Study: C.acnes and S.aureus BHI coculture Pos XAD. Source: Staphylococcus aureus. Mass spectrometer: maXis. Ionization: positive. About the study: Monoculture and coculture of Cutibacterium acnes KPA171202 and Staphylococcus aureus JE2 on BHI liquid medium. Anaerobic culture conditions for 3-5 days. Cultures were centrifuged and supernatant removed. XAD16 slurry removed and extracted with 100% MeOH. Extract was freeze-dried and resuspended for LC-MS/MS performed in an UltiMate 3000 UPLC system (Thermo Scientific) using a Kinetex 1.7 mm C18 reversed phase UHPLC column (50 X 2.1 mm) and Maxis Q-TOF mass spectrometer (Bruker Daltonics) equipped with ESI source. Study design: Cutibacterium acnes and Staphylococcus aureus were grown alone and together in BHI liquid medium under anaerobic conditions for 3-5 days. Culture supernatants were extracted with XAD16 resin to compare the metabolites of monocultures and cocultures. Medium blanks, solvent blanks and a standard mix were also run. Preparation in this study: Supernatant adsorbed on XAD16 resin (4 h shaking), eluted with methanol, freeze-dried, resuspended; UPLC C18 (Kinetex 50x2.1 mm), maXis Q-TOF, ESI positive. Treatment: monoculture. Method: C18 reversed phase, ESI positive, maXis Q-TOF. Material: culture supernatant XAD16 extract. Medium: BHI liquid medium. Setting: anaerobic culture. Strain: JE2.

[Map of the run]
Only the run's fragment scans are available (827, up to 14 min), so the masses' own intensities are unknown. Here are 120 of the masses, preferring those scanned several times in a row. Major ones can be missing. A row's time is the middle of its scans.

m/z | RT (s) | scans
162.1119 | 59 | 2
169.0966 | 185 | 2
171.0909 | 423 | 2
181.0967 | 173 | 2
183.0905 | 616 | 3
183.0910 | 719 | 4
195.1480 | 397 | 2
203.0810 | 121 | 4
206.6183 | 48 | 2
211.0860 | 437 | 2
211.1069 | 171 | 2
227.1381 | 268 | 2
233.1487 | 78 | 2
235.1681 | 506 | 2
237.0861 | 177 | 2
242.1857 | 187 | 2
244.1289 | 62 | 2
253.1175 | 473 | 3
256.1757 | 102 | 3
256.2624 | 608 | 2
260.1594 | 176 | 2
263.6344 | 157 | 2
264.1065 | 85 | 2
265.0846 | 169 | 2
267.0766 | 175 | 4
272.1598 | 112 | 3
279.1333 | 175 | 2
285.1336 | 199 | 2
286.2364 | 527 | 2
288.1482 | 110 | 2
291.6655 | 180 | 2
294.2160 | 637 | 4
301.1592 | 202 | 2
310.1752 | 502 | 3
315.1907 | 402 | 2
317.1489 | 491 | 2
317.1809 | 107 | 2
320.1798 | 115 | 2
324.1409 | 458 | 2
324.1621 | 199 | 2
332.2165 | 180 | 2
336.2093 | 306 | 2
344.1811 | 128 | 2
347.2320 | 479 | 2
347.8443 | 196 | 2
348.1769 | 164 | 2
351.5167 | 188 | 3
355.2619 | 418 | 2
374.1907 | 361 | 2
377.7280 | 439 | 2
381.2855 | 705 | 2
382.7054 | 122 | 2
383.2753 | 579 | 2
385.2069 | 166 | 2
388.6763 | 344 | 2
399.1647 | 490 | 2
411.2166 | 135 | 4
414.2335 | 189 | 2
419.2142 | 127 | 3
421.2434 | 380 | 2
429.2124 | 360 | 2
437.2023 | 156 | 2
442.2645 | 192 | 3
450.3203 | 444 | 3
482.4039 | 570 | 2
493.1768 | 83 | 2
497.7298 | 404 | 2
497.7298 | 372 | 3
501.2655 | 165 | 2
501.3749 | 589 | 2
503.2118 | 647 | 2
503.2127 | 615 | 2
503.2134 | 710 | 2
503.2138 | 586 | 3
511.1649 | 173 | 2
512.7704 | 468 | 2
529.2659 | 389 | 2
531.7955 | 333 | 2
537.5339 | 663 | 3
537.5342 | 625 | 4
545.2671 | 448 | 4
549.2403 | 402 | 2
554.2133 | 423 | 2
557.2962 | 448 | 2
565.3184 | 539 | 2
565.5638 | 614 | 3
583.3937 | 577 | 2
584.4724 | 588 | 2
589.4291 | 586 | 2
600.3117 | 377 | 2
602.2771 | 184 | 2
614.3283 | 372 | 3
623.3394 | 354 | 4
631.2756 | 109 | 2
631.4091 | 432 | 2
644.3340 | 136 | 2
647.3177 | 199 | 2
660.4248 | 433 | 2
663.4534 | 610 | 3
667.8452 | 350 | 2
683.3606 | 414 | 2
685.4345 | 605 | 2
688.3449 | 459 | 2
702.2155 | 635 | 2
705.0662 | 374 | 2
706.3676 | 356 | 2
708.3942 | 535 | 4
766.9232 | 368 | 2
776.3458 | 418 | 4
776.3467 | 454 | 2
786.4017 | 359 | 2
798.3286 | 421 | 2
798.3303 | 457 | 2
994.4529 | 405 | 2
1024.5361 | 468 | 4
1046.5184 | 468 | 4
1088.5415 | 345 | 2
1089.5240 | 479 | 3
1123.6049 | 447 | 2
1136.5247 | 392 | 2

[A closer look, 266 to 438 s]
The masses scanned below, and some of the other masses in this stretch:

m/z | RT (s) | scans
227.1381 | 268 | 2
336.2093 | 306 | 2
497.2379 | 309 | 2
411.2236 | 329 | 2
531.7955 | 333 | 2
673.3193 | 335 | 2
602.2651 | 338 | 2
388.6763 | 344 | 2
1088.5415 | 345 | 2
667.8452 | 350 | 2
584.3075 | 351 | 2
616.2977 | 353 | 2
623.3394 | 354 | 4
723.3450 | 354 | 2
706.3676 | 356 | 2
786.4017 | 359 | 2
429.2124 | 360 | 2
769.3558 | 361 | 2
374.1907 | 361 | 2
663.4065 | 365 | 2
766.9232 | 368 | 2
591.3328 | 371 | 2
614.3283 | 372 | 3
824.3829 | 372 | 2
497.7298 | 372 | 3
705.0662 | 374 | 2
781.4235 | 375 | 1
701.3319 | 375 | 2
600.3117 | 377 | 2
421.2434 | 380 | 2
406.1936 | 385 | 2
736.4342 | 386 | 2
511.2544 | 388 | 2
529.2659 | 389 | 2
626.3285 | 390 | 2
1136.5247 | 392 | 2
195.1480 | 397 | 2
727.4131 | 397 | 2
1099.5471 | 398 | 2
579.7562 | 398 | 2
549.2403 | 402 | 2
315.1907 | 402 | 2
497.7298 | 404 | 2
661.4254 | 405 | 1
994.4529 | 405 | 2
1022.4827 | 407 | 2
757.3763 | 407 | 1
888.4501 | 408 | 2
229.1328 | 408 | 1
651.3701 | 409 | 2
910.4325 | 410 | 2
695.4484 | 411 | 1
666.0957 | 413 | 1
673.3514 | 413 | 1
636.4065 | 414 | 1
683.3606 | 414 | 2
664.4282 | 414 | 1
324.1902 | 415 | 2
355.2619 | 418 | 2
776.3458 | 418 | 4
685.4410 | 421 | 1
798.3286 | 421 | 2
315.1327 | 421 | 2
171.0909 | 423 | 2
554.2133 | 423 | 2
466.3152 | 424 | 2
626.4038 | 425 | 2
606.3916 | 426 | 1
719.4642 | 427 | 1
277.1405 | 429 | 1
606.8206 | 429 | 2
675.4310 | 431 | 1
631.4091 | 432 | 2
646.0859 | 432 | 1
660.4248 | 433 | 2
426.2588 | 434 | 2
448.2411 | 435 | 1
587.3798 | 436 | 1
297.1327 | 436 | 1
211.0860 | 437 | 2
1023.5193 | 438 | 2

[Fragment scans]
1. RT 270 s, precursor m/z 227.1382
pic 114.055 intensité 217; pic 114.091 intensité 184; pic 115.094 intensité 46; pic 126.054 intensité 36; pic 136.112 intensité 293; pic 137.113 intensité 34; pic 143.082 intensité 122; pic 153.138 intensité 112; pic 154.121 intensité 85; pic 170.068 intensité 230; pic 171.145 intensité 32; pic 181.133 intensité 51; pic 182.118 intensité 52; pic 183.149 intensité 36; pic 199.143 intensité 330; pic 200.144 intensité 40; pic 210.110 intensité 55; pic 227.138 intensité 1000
Assigned ions: 199.143 C10H19N2O2+, 136.112 C9H14N+, 114.055 C5H8NO2+. Ion formula C11H19N2O3+; adduct and structure open. Estimated probability 1.00. Likely class: Carboxylic acids and derivatives.

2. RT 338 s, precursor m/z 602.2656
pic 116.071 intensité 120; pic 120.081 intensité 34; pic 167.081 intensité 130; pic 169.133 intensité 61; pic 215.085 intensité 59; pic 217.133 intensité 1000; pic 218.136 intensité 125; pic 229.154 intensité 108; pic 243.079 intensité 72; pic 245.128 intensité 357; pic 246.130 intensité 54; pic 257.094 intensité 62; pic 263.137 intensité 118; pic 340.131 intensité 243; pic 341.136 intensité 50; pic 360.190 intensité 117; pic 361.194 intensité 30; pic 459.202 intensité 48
Ion C29H40N5O7S+, likely [M+H]+ of C29H39N5O7S; structure open. Estimated probability 0.96.
Candidates for C29H39N5O7S [M+H]+, with the chance of each: 22% CSCCC(NC(=O)C1CCC(=O)N1)C(=O)N1CCCC1C(=O)NC(Cc1ccccc1)C(=O)N1CCCC1C(=O)O (in silico); 78% not listed

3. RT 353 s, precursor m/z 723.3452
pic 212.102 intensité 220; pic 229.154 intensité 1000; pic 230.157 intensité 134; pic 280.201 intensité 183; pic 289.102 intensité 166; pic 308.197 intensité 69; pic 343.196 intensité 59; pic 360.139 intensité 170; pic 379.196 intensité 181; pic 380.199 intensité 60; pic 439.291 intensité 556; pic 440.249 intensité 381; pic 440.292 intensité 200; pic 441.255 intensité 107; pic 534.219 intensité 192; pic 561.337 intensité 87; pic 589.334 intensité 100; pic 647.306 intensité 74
Assigned product ions: 440.249 C19H38NO10+, 229.154 C11H21N2O3+. Ion C31H55N4O13S+; neutral C31H54N4O13S, RDBE 7; structure open.

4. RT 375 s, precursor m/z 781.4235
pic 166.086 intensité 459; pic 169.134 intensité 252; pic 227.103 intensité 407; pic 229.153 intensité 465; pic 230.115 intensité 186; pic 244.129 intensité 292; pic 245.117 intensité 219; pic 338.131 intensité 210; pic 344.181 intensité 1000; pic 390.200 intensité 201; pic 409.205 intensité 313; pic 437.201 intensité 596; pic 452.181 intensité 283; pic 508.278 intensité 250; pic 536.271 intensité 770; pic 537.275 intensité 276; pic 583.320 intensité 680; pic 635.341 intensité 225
Small ions: 169.134 C9H17N2O+.

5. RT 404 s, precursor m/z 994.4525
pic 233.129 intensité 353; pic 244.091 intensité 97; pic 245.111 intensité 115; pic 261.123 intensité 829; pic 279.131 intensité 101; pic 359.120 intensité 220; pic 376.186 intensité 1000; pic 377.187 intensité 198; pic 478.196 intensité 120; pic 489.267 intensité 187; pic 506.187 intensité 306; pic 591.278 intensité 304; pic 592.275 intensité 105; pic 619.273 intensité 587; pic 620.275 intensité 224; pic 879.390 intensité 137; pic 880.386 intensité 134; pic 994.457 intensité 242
Assigned ions: 261.123 C14H17N2O3+, 233.129 C13H17N2O2+. Best ion formula, uncertain: C47H64N9O15+. Estimated probability 0.61.

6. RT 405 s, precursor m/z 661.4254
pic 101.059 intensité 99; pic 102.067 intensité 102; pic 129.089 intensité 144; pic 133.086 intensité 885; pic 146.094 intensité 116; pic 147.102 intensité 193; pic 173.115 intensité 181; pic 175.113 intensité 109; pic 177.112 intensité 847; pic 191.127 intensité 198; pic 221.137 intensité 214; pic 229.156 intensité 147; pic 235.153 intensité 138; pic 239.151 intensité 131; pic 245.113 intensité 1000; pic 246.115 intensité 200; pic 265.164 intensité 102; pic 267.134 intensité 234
Small ions: 147.102 C7H15O3+.

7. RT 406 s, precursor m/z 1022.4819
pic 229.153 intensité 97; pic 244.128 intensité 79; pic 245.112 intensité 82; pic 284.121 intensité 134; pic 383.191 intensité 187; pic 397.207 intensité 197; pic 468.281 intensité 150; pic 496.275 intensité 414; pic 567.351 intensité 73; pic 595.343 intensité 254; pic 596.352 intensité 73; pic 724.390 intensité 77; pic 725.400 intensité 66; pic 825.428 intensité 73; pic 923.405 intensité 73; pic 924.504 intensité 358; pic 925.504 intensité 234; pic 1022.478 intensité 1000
Precursor loses H3PO4 to 924.504.

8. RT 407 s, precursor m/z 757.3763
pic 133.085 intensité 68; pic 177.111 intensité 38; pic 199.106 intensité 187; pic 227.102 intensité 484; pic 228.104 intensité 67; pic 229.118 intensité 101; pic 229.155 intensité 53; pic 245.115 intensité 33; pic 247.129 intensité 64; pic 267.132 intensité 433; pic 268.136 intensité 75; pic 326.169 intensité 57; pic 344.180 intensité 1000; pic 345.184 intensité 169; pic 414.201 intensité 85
Peaks explained: 344.180 C15H26N3O6+, 267.132 C13H19N2O4+. Best ion formula, uncertain: C37H53N6O11+. Estimated probability 0.78.

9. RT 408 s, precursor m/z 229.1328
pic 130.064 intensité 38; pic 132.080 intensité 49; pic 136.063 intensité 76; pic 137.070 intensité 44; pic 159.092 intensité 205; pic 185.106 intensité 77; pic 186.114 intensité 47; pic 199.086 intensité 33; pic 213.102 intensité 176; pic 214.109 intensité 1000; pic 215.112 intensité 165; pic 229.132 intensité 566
Likely Aureusimine B, CC(C)c1ncc(Cc2ccccc2)[nH]c1=O (C14H16N2O, [M+H]+). Estimated probability 0.72.
Candidates for C14H16N2O [M+H]+, with the chance of each: 72% Aureusimine B, CC(C)c1ncc(Cc2ccccc2)[nH]c1=O; 28% not listed

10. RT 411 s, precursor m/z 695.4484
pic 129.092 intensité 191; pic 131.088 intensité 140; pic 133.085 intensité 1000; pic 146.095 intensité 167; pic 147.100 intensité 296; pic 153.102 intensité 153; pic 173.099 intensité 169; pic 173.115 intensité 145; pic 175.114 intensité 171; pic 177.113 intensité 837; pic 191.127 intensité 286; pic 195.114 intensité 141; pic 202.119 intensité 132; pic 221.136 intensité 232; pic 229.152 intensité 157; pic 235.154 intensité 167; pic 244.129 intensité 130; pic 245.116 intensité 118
Small ions: 129.092 C7H13O2+.

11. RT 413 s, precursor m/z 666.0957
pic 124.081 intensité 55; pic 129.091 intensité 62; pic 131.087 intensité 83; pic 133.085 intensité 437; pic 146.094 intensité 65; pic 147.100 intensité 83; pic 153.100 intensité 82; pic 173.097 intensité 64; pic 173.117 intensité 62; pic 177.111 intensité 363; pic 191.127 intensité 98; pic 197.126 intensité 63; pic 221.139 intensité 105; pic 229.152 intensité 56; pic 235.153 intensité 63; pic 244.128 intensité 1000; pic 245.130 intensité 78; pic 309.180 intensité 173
Small ions: 173.117 C9H17O3+, 129.091 C7H13O2+.

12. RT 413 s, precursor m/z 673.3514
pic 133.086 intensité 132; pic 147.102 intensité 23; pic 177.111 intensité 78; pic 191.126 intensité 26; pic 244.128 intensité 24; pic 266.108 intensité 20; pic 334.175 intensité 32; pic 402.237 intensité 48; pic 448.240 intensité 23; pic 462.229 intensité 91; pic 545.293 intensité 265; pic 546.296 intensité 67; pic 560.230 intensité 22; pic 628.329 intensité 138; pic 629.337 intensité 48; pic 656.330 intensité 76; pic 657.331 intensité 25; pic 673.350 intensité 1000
Precursor loses CH3NO to 628.329. Assigned product ions: 628.329 C30H47N5NaO8+, 462.229 C20H33N5NaO6+, 244.128 C10H18N3O4+, 191.126 C8H16N4Na+. Ion C31H50N6NaO9+, likely [M+Na]+ of C31H50N6O9; structure open. Estimated probability 0.75.

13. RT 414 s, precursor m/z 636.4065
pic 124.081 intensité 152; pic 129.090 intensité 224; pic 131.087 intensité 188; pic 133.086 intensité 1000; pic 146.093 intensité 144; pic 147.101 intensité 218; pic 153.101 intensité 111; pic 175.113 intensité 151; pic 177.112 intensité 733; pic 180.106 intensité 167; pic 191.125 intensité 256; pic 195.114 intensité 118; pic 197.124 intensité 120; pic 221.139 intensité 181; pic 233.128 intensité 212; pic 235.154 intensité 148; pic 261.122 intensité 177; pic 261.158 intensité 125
Small ions: 133.086 C6H13O3+. Possible markers: 133.086 (polyethylene glycol unit).

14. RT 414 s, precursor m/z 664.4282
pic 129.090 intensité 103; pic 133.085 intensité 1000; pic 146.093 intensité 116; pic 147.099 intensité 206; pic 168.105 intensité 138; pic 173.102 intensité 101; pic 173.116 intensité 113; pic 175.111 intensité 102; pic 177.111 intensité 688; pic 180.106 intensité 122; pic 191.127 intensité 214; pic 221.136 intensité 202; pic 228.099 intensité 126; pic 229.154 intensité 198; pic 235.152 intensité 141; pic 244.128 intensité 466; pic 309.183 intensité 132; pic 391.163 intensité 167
Small ions: 173.102 C6H13N4O2+.

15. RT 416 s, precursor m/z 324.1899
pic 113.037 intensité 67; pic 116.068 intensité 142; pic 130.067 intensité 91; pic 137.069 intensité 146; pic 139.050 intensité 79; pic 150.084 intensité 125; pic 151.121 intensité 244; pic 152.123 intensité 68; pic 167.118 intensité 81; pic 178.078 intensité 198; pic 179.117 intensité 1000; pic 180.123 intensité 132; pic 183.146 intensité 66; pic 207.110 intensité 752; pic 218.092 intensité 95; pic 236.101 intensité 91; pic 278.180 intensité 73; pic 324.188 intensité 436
Ion formula C16H26N3O4+; adduct and structure open. A better scan would help confirm this.

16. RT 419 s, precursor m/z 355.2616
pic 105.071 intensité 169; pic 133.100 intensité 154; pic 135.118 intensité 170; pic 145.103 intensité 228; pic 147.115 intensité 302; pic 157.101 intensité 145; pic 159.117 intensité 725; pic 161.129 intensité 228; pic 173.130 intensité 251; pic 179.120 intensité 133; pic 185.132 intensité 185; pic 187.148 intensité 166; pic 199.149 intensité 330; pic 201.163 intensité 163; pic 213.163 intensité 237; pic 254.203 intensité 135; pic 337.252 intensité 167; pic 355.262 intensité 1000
Ion C24H35O2+, likely [M+H-2H2O]+ of C24H38O4; structure open.

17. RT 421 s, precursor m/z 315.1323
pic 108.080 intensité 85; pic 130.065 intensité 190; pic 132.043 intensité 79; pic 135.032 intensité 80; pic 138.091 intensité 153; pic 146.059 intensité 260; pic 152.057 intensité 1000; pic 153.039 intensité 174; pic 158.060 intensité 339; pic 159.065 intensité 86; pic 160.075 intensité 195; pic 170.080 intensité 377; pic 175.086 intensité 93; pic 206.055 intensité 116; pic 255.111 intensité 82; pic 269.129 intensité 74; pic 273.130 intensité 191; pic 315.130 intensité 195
Ion C17H19N2O4+, likely [M+H]+ of C17H18N2O4; structure open. Estimated probability 0.86.

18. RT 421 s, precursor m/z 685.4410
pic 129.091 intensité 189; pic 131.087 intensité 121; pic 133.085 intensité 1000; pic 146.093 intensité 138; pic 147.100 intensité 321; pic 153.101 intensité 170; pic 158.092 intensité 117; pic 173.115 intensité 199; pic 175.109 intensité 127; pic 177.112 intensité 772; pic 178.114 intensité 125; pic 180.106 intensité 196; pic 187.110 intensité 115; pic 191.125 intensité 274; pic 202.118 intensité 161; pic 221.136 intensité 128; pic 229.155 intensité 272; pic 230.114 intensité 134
Small ions: 158.092 C6H12N3O2+, 129.091 C7H13O2+.

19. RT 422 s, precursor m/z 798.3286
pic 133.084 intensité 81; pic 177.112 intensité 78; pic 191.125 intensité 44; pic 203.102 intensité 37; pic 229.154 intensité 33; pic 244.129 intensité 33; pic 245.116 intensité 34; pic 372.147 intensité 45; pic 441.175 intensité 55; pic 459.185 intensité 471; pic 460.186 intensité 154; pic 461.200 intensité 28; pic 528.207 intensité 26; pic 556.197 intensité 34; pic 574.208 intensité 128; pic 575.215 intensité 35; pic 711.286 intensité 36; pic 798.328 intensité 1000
Ion C35H49N7NaO13+, likely [M+Na]+ of C35H49N7O13; structure open. Estimated probability 0.89. Likely class: Polypeptides. Another ion of the same compound would help confirm this.

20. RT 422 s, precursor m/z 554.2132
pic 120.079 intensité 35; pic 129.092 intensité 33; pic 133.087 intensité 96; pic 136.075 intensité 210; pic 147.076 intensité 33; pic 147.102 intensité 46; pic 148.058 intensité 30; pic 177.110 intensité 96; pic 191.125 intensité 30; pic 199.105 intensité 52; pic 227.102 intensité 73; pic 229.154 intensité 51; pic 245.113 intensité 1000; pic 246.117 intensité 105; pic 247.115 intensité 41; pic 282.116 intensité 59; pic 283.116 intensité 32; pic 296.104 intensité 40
Best ion formula, uncertain: C28H32N3O9+. Estimated probability 0.74.

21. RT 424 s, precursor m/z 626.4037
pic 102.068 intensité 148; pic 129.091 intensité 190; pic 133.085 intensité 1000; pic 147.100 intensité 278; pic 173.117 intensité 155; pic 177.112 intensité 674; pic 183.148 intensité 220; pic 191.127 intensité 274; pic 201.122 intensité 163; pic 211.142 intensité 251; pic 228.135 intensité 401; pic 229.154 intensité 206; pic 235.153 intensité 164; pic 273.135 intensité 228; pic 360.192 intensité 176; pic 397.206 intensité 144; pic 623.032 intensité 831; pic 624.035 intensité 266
Small ions: 173.117 C9H17O3+, 129.091 C7H13O2+.

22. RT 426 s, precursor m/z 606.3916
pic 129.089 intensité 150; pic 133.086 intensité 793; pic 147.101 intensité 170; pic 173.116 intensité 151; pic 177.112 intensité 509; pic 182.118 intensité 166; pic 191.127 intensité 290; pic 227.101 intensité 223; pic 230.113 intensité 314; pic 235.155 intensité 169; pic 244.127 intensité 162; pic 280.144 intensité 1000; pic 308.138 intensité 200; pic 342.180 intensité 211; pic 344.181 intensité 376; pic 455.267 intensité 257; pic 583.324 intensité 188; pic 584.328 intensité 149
Small ions: 133.086 C6H13O3+. Possible markers: 133.086 (polyethylene glycol unit).

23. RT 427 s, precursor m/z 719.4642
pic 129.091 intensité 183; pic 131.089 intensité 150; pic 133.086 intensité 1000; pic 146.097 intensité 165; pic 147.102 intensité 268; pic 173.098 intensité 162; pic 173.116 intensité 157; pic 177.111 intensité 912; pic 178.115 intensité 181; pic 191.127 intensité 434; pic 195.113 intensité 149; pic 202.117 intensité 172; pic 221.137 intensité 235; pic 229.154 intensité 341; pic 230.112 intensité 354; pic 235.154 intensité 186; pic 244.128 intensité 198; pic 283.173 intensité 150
Small ions: 133.086 C6H13O3+, 129.091 C7H13O2+. Possible markers: 133.086 (polyethylene glycol unit).

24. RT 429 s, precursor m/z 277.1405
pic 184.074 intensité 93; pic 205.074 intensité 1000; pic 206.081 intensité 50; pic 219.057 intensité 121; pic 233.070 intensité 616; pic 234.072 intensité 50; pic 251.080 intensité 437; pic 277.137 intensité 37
Ion formula C14H22NaO4+; adduct and structure open. Another ion of the same compound would help confirm this. Much of the strong signal is not assigned to this ion.

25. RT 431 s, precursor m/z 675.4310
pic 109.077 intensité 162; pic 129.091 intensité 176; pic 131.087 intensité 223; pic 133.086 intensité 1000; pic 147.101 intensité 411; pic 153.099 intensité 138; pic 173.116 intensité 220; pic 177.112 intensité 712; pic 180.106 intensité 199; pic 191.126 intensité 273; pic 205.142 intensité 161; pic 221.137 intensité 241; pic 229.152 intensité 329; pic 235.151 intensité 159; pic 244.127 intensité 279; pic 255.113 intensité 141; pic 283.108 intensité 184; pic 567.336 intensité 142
Small ions: 147.101 C7H15O3+, 133.086 C6H13O3+, 129.091 C7H13O2+. Possible markers: 133.086 (polyethylene glycol unit).

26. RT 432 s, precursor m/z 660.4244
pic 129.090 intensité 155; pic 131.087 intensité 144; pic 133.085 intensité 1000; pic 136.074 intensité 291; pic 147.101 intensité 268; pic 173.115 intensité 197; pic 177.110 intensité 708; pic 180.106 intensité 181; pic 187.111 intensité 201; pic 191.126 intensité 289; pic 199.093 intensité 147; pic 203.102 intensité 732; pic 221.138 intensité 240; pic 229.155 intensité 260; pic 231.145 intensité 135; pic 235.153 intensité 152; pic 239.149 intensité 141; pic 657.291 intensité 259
Small ions: 147.101 C7H15O3+.

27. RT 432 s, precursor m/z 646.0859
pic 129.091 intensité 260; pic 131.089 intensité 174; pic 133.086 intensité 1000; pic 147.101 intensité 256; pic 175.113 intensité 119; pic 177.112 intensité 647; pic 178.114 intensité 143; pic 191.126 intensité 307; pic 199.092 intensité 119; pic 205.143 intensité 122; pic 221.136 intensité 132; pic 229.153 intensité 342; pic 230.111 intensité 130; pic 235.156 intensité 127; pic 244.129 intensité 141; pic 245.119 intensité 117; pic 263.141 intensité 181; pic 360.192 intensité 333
Small ions: 147.101 C7H15O3+, 133.086 C6H13O3+, 129.091 C7H13O2+. Possible markers: 133.086 (polyethylene glycol unit).

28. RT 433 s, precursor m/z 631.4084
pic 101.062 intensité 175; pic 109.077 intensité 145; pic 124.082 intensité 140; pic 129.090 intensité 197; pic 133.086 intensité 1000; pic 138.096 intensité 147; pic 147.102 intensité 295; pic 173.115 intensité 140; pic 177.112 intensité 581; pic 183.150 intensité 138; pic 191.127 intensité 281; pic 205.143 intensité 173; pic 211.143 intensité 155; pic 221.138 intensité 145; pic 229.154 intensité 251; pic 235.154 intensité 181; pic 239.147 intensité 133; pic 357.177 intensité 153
Small ions: 147.102 C7H15O3+, 133.086 C6H13O3+, 109.077 C6H9N2+. Possible markers: 133.086 (polyethylene glycol unit).

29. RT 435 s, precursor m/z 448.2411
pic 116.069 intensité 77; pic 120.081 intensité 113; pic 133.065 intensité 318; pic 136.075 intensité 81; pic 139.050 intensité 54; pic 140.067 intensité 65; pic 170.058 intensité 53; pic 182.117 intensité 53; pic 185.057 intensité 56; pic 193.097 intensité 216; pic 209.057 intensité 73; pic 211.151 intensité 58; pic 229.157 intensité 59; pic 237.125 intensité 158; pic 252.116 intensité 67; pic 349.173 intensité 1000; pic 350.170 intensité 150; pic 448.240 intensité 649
Small ions: 136.075 C8H10NO+, 120.081 C8H10N+.

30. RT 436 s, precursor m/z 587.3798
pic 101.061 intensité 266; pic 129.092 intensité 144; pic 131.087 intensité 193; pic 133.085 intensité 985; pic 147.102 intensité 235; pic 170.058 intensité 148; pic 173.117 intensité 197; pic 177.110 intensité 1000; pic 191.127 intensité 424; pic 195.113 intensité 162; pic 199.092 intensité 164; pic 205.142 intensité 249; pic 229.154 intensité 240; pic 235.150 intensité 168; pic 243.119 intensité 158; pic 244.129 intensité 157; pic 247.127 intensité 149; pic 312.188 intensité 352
Unknown.

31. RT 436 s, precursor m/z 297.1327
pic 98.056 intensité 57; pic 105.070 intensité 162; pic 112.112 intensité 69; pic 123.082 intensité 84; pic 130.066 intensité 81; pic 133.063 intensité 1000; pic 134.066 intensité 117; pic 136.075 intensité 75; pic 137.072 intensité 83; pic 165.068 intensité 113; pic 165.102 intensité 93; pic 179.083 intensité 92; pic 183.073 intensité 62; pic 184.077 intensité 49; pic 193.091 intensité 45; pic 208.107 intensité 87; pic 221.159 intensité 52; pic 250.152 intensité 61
Fragments: 133.063 C9H9O+, 105.070 C8H9+. Best ion formula, uncertain: C15H21O6+. Estimated probability 0.57.

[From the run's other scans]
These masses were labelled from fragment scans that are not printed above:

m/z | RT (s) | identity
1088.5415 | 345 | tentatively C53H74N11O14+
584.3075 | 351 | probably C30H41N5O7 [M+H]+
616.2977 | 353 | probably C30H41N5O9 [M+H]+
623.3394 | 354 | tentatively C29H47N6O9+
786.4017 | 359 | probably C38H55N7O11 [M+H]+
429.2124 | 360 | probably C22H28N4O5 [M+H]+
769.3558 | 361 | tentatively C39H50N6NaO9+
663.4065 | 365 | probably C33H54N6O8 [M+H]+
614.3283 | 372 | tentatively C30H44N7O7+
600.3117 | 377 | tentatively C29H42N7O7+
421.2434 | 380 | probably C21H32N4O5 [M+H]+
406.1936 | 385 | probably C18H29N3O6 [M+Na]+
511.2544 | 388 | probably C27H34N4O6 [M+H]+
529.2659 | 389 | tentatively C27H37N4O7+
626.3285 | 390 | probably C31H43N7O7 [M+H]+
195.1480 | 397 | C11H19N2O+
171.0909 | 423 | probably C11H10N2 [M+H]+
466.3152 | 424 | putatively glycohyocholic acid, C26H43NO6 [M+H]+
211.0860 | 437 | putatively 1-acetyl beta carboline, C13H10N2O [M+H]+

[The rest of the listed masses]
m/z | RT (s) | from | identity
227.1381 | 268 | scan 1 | C11H19N2O3+
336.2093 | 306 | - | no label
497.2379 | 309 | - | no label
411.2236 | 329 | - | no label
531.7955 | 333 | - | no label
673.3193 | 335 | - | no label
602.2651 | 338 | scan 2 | probably C29H39N5O7S [M+H]+
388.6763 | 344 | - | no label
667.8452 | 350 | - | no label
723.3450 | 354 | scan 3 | C31H55N4O13S+
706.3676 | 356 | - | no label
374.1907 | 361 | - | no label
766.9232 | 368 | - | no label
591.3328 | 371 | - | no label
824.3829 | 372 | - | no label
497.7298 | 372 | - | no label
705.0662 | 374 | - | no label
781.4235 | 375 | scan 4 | no label
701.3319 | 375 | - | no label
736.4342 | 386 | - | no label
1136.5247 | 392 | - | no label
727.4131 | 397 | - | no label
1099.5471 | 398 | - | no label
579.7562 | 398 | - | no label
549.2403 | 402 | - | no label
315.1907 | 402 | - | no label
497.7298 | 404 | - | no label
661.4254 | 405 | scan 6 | no label
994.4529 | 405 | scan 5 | tentatively C47H64N9O15+
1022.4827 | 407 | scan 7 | no label
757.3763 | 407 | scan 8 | tentatively C37H53N6O11+
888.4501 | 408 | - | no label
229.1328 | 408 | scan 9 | likely Aureusimine B, C14H16N2O [M+H]+
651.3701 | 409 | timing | probably [M+H]+ of the molecule that gives 673.3514 (C31H50N6O9)
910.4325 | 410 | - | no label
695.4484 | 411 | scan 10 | no label
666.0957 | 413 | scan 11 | no label
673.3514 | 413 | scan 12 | probably C31H50N6O9 [M+Na]+
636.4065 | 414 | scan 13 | no label
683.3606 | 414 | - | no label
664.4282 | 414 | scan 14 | no label
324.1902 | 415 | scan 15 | probably C16H26N3O4+
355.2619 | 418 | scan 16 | probably C24H38O4 [M+H-2H2O]+
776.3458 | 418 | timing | probably [M+H]+ of the molecule that gives 798.3286 (C35H49N7O13)
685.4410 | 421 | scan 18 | no label
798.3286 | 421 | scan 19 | probably C35H49N7O13 [M+Na]+
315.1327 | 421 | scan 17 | probably C17H18N2O4 [M+H]+
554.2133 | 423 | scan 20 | tentatively C28H32N3O9+
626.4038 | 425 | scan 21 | no label
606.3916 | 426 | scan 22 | no label
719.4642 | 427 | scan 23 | no label
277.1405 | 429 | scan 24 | probably C14H22NaO4+ (the spectrum may be mixed)
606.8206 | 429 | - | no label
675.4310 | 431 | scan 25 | no label
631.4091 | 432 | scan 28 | no label
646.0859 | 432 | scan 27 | no label
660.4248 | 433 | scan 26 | no label
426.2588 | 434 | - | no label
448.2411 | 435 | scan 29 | no label
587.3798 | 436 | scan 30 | no label
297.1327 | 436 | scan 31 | tentatively C15H21O6+
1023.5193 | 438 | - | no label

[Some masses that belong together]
- At 413 s, 2 masses probably come from one molecule, C31H50N6O9: 673.3514 [M+Na]+ and 651.3701 [M+H]+.
- At 421 s, 2 masses probably come from one molecule, C35H49N7O13: 798.3286 [M+Na]+ and 776.3458 [M+H]+.